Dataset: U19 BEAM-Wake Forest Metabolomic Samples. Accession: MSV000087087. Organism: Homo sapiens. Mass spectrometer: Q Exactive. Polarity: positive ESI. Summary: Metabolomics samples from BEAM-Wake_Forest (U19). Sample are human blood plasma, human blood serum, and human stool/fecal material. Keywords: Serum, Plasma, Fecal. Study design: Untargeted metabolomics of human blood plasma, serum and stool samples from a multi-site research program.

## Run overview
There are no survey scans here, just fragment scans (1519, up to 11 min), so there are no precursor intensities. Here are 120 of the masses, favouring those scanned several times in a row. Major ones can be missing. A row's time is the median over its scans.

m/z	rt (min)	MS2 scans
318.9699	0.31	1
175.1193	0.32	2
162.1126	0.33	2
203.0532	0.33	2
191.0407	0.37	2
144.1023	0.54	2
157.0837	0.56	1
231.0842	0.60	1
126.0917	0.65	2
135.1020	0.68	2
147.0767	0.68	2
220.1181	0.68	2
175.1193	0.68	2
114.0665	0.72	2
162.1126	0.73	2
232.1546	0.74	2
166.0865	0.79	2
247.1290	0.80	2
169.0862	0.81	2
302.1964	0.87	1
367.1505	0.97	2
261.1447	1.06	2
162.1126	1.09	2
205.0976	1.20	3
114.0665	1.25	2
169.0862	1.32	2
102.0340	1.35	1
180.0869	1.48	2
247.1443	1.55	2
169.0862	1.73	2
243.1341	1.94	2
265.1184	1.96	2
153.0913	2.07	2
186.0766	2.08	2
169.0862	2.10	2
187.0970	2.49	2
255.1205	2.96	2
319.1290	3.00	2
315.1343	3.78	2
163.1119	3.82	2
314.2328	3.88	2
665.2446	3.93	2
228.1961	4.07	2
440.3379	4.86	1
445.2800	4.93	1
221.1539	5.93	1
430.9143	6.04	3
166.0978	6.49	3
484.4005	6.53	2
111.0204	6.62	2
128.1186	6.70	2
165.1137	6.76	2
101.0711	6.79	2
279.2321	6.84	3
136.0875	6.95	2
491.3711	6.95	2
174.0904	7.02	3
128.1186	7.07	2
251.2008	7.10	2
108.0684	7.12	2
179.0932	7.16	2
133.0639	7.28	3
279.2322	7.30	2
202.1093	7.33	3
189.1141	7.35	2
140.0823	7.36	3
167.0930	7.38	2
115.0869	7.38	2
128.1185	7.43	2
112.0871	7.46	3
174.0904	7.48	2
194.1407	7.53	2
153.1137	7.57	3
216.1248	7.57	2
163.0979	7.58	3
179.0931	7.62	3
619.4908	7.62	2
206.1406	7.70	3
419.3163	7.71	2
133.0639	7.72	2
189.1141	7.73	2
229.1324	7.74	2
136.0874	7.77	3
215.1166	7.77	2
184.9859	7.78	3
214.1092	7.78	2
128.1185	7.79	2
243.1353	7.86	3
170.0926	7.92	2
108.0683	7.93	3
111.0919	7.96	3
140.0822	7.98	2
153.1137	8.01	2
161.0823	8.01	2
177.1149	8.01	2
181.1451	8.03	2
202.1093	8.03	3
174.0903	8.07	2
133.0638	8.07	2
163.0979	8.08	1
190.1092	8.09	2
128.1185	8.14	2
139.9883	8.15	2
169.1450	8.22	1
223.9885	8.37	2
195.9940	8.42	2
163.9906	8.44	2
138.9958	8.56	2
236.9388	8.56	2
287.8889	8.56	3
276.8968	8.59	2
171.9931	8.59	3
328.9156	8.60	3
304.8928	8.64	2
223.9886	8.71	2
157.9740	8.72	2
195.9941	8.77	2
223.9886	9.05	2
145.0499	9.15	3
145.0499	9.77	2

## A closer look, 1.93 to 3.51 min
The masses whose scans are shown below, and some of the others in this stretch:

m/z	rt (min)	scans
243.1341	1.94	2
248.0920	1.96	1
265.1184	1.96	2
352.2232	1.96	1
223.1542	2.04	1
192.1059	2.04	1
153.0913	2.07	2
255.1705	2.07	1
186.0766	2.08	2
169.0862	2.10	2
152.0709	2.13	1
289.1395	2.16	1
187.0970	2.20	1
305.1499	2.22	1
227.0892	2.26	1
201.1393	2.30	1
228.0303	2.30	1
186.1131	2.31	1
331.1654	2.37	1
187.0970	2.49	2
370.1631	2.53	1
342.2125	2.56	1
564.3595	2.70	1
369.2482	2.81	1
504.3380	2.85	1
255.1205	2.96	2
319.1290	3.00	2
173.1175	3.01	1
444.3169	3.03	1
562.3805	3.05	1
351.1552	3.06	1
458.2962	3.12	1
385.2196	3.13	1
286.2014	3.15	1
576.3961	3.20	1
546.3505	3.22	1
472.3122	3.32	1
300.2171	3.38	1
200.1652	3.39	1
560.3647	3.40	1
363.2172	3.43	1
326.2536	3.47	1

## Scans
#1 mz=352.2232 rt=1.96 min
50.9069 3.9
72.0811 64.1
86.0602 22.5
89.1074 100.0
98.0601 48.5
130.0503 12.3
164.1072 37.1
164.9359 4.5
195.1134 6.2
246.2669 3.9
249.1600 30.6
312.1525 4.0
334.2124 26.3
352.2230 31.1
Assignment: Tentative composition C18H30N3O4+. Estimated probability 0.76.
Fragment ions:
m/z 72.0811 C4H10N+
m/z 86.0602 C4H8NO+
m/z 89.1074 C4H13N2+
m/z 98.0601 C5H8NO+
m/z 130.0503 C5H8NO3+
m/z 164.1072 C10H14NO+
m/z 195.1134 C10H15N2O2+
m/z 249.1600 C14H21N2O2+
m/z 334.2124 C18H28N3O3+
m/z 352.2230 C18H30N3O4+ precursor

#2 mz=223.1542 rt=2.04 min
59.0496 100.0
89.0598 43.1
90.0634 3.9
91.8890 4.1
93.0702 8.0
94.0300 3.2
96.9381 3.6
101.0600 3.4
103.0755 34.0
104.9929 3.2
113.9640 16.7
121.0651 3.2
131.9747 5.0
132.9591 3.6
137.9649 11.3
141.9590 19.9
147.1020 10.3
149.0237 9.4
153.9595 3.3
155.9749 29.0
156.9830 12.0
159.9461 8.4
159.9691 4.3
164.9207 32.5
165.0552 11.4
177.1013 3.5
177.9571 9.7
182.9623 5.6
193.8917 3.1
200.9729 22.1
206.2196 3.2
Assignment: Ion C10H23O5+, likely [M+H]+ of C10H22O5; structure open. Estimated probability 0.99. Likely class: Organooxygen compounds.
Fragment ions:
m/z 59.0496 C3H7O+
m/z 89.0598 C4H9O2+
m/z 93.0702 C7H9+
m/z 103.0755 C5H11O2+
m/z 147.1020 C7H15O3+

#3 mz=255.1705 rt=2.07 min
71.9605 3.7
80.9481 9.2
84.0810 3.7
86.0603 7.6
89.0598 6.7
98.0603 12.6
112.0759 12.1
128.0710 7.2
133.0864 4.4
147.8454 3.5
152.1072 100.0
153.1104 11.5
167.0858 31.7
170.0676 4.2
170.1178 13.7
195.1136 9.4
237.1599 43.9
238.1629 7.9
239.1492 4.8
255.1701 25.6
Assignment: Ion C13H23N2O3+, likely [M+H]+ of C13H22N2O3; structure open. Estimated probability 0.72.
Fragment ions:
m/z 86.0603 C4H8NO+
m/z 98.0603 C5H8NO+
m/z 112.0759 C6H10NO+
m/z 128.0710 C6H10NO2+
m/z 152.1072 C9H14NO+
m/z 170.1178 C9H16NO2+
m/z 195.1136 C10H15N2O2+
m/z 237.1599 C13H21N2O2+
m/z 255.1701 C13H23N2O3+ precursor

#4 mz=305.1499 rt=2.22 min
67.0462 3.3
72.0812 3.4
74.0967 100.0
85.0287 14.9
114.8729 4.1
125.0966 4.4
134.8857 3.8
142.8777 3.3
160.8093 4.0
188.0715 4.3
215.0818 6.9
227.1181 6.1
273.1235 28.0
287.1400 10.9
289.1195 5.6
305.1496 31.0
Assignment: Ion C16H21N2O4+, likely [M+H]+ of C16H20N2O4; structure open. Estimated probability 0.83.
Fragment ions:
m/z 74.0967 C4H12N+
m/z 85.0287 C4H5O2+
m/z 125.0966 C8H13O+
m/z 188.0715 C11H10NO2+
m/z 215.0818 C12H11N2O2+
m/z 227.1181 C14H15N2O+
m/z 273.1235 C15H17N2O3+
m/z 287.1400 C16H19N2O3+
m/z 289.1195 C15H17N2O4+
m/z 305.1496 C16H21N2O4+ precursor

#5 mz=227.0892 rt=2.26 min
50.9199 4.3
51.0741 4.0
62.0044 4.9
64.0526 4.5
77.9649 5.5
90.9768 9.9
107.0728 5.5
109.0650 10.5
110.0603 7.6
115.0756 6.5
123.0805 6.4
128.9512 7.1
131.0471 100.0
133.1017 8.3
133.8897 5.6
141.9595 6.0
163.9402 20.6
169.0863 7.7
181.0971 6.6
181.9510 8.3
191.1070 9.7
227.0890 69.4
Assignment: Ion C9H16NaO5+, likely [M+Na]+ of C9H16O5; structure open. Another ion of the same compound would help confirm this. Estimated probability 0.93.
Fragment ions:
m/z 109.0650 C7H9O+
m/z 115.0756 C6H11O2+
m/z 123.0805 C8H11O+
m/z 169.0863 C9H13O3+
m/z 227.0890 C9H16NaO5+ precursor

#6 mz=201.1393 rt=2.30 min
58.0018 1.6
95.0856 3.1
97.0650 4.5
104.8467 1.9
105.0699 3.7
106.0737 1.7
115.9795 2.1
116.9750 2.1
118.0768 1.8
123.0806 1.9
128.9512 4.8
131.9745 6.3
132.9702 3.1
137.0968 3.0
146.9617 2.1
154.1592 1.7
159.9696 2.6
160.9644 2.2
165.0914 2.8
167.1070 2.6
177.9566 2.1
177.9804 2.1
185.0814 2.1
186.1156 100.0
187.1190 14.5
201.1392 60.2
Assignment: Tentative composition C13H17N2+. This spectrum alone may not be enough to confirm it. Estimated probability 0.54.
Fragment ions:
m/z 186.1156 C12H14N2+•
m/z 201.1392 C13H17N2+ precursor

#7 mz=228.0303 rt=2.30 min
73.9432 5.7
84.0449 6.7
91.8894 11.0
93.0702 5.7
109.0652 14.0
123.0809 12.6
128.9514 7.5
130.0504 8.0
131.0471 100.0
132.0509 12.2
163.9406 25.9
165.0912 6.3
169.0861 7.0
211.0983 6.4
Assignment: Not annotated.

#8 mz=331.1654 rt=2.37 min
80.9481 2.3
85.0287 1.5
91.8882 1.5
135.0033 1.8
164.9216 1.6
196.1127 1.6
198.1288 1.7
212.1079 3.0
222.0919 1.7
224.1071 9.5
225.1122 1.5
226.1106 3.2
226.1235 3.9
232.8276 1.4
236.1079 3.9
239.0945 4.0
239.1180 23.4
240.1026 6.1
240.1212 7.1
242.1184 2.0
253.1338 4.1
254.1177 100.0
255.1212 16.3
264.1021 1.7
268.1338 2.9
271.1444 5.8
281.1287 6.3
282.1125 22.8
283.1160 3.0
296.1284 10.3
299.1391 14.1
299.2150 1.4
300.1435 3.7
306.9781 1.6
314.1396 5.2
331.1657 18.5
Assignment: Ion C18H23N2O4+, likely [M+H]+ of C18H22N2O4; structure open. Estimated probability 0.81.
Fragment ions:
m/z 224.1071 C15H14NO+
m/z 239.1180 C15H15N2O+
m/z 240.1026 C15H14NO2+
m/z 253.1338 C16H17N2O+
m/z 254.1177 C16H16NO2+
m/z 271.1444 C16H19N2O2+
m/z 281.1287 C17H17N2O2+
m/z 282.1125 C17H16NO3+
m/z 296.1284 C18H18NO3+
m/z 299.1391 C17H19N2O3+
m/z 314.1396 C18H20NO4+
m/z 331.1657 C18H23N2O4+ precursor

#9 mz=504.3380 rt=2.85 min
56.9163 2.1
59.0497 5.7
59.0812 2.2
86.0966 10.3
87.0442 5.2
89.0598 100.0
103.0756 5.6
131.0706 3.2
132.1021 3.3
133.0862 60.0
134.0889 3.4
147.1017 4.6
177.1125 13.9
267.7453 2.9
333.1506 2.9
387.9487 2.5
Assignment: Ion C22H50NO11+, likely [M+NH4]+ of C22H46O11; structure open. Estimated probability 0.98. Likely class: Organooxygen compounds.
Possible structures for C22H46O11 [M+NH4]+ (probability):
CC(O)COC(C)COCCOCCOCCOCCOCCOCCOCCOCCO (in silico) 0.08
COCCOCCOCCOCCOCCOCCOCCOCCOCCOCCOC 0.08
COCCOCCOCCOCCOCCOCCOCCOCCOCCOCCCO 0.03
none of these 0.81
Fragment ions:
m/z 59.0497 C3H7O+
m/z 87.0442 C4H7O2+
m/z 89.0598 C4H9O2+
m/z 103.0756 C5H11O2+
m/z 133.0862 C6H13O3+
m/z 147.1017 C7H15O3+
m/z 177.1125 C8H17O4+

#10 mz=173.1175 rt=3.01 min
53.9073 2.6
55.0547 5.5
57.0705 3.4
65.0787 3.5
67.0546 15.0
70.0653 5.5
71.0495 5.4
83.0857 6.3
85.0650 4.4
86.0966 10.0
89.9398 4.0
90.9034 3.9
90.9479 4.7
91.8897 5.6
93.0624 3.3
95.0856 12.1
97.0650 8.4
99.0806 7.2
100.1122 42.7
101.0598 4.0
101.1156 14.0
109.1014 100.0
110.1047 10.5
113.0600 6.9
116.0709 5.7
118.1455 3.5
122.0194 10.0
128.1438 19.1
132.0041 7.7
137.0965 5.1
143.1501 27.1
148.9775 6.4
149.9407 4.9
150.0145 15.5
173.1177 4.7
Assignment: Losses from the precursor: CH2O2 + H2O to 109.1014. Small ions: 116.0709 C5H10NO2+, 113.0600 C6H9O2+, 109.1014 C8H13+, 100.1122 C6H14N+, 99.0806 C6H11O+, 97.0650 C6H9O+, 95.0856 C7H11+, 83.0857 C6H11+, 71.0495 C4H7O+, 67.0546 C5H7+, 55.0547 C4H7+.

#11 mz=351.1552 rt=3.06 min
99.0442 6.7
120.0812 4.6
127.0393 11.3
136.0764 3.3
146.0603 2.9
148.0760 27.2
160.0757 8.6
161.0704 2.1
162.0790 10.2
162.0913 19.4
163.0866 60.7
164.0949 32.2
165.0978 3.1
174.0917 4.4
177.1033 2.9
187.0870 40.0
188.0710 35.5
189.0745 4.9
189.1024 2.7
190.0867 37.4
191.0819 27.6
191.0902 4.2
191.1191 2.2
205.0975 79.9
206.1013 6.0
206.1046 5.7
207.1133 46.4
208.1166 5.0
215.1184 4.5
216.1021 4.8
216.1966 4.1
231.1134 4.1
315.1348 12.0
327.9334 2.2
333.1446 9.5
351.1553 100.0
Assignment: Tentative composition C17H23N2O6+. Another ion of the same compound would help confirm this. Estimated probability 0.87.
Fragment ions:
m/z 99.0442 C5H7O2+
m/z 120.0812 C8H10N+
m/z 127.0393 C6H7O3+
m/z 136.0764 C8H10NO+
m/z 148.0760 C9H10NO+
m/z 160.0757 C10H10NO+
m/z 162.0790 C9H10N2O+•
m/z 162.0913 C10H12NO+
m/z 163.0866 C9H11N2O+
m/z 164.0949 C9H12N2O+•
m/z 174.0917 C11H12NO+
m/z 187.0870 C11H11N2O+
m/z 188.0710 C11H10NO2+
m/z 190.0867 C11H12NO2+
m/z 191.0819 C10H11N2O2+
m/z 205.0975 C11H13N2O2+
m/z 207.1133 C11H15N2O2+
m/z 215.1184 C13H15N2O+
m/z 216.1021 C13H14NO2+
m/z 231.1134 C13H15N2O2+
m/z 315.1348 C17H19N2O4+
m/z 333.1446 C17H21N2O5+
m/z 351.1553 C17H23N2O6+ precursor

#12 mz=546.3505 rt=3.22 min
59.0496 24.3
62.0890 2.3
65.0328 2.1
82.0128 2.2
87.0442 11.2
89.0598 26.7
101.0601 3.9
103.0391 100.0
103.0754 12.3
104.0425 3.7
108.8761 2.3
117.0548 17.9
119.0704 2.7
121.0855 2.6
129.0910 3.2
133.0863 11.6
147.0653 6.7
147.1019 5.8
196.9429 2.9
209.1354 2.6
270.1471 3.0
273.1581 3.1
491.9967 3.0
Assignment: Ion C24H52NO12+, likely [M+NH4]+ of C24H48O12; structure open. Estimated probability 0.94.
Possible structures for C24H48O12 [M+NH4]+ (probability):
CC(C)(C)OC(=O)COCCOCCOCCOCCOCCOCCOCCOCCOCCO 0.16
COCCOCCOCCOCCOCCOCCOCCOCCOCCOCC(=O)OC(C)C (in silico) 0.05
none of these 0.79
Fragment ions:
m/z 59.0496 C3H7O+
m/z 87.0442 C4H7O2+
m/z 89.0598 C4H9O2+
m/z 103.0391 C4H7O3+
m/z 103.0754 C5H11O2+
m/z 117.0548 C5H9O3+
m/z 133.0863 C6H13O3+
m/z 147.0653 C6H11O4+
m/z 147.1019 C7H15O3+

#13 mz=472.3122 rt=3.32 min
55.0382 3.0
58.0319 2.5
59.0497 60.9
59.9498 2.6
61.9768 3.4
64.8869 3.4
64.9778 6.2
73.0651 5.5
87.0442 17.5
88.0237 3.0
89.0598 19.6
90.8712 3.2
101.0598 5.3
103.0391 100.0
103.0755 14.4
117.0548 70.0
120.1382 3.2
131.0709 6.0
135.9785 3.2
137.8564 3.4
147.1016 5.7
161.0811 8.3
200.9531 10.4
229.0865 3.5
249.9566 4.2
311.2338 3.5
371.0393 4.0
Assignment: Ion C21H46NO10+, likely [M+NH4]+ of C21H42O10; structure open. Estimated probability 0.98. Likely class: Carboxylic acids and derivatives.
Possible structures (probability):
CCCCOCCOCCOCCOCCOCCOCCOCCOCC(=O)OC as [M+NH4]+ 0.24
COCCOCCOCCOCCOCCOCCOCCOCC(=O)OC(C)(C)C as [M+NH4]+ 0.13
COCCOCCOCCOCCOCCOCCOCCOCCOCCOCCN as [M+H]+ 0.06
none of these 0.57
Fragment ions:
m/z 59.0497 C3H7O+
m/z 73.0651 C4H9O+
m/z 87.0442 C4H7O2+
m/z 89.0598 C4H9O2+
m/z 101.0598 C5H9O2+
m/z 103.0391 C4H7O3+
m/z 103.0755 C5H11O2+
m/z 117.0548 C5H9O3+
m/z 131.0709 C6H11O3+
m/z 147.1016 C7H15O3+
m/z 161.0811 C7H13O4+

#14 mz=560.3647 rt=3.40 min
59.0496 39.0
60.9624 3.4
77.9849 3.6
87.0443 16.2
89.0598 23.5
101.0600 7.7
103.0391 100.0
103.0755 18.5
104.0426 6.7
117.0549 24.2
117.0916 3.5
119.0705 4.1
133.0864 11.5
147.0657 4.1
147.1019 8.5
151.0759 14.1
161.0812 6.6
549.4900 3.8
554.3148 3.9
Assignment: Ion C25H54NO12+, likely [M+NH4]+ of C25H50O12; structure open. Estimated probability 0.98. Likely class: Carboxylic acids and derivatives.
Possible structures for C25H50O12 [M+NH4]+ (probability):
COCCOCCOCCOCCOCCOCCOCCOCCOCCOCC(=O)OC(C)(C)C 0.45
CCCCOCCOCCOCCOCCOCCOCCOCCOCCOCCOCC(=O)OC 0.06
none of these 0.49
Fragment ions:
m/z 59.0496 C3H7O+
m/z 87.0443 C4H7O2+
m/z 89.0598 C4H9O2+
m/z 101.0600 C5H9O2+
m/z 103.0391 C4H7O3+
m/z 103.0755 C5H11O2+
m/z 117.0549 C5H9O3+
m/z 119.0705 C5H11O3+
m/z 133.0864 C6H13O3+
m/z 147.0657 C6H11O4+
m/z 147.1019 C7H15O3+
m/z 151.0759 C9H11O2+
m/z 161.0812 C7H13O4+

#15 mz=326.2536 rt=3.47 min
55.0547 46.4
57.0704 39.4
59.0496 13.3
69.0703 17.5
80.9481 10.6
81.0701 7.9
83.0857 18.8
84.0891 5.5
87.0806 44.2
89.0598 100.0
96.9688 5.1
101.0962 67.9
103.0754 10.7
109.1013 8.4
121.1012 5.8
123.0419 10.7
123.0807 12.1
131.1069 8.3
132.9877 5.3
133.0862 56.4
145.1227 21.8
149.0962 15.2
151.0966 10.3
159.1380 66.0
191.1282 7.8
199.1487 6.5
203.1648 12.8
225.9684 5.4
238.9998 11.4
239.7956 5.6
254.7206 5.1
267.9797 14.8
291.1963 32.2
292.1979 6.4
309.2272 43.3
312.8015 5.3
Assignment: Ion C15H36NO6+, likely [M+NH4]+ of C15H32O6; structure open. Estimated probability 0.98. Likely class: Organooxygen compounds.
Possible structures for C15H32O6 [M+NH4]+ (probability):
CCCCOCCOCCCOCCOCCOCCO (in silico) 0.12
none of these 0.88
Fragment ions:
m/z 55.0547 C4H7+
m/z 57.0704 C4H9+
m/z 59.0496 C3H7O+
m/z 69.0703 C5H9+
m/z 81.0701 C6H9+
m/z 83.0857 C6H11+
m/z 87.0806 C5H11O+
m/z 89.0598 C4H9O2+
m/z 101.0962 C6H13O+
m/z 103.0754 C5H11O2+
m/z 109.1013 C8H13+
m/z 121.1012 C9H13+
m/z 123.0807 C8H11O+
m/z 131.1069 C7H15O2+
m/z 133.0862 C6H13O3+
m/z 145.1227 C8H17O2+
m/z 149.0962 C10H13O+
m/z 151.0966 C6H15O4+
m/z 159.1380 C9H19O2+
m/z 309.2272 C15H33O6+

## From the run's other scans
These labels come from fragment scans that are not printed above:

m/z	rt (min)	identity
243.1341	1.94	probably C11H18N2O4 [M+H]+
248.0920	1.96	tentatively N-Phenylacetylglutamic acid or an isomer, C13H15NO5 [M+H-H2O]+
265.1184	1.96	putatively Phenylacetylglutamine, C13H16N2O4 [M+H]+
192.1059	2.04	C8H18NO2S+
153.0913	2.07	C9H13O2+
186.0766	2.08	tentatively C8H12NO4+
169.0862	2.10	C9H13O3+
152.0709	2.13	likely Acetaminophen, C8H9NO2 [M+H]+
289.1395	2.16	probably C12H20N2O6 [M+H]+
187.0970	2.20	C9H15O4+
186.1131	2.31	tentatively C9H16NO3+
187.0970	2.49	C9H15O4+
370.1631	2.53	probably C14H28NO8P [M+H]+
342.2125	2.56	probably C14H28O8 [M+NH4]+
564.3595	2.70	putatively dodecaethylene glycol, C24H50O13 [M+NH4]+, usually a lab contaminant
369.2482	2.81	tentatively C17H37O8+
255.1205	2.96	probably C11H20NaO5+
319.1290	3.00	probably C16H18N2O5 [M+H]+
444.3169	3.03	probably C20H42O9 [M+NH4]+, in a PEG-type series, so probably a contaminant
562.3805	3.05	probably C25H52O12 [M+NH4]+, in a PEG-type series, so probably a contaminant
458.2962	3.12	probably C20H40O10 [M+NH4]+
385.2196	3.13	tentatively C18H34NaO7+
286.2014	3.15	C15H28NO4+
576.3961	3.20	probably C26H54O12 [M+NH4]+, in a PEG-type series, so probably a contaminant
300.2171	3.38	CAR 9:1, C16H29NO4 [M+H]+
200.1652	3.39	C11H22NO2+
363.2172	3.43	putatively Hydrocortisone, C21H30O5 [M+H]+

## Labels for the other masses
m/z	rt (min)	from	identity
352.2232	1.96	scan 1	tentatively C18H30N3O4+
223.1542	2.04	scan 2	probably C10H22O5 [M+H]+
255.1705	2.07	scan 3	probably C13H22N2O3 [M+H]+
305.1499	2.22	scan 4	probably C16H20N2O4 [M+H]+
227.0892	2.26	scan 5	probably C9H16O5 [M+Na]+
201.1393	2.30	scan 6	tentatively C13H17N2+
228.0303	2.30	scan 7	unlabelled
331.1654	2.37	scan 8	probably C18H22N2O4 [M+H]+
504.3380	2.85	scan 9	probably C22H46O11 [M+NH4]+
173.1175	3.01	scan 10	unlabelled
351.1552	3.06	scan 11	tentatively C17H23N2O6+
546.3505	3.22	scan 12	probably C24H48O12 [M+NH4]+
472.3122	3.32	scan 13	probably C21H42O10 [M+NH4]+
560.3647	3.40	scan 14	probably C25H50O12 [M+NH4]+
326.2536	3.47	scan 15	probably C15H32O6 [M+NH4]+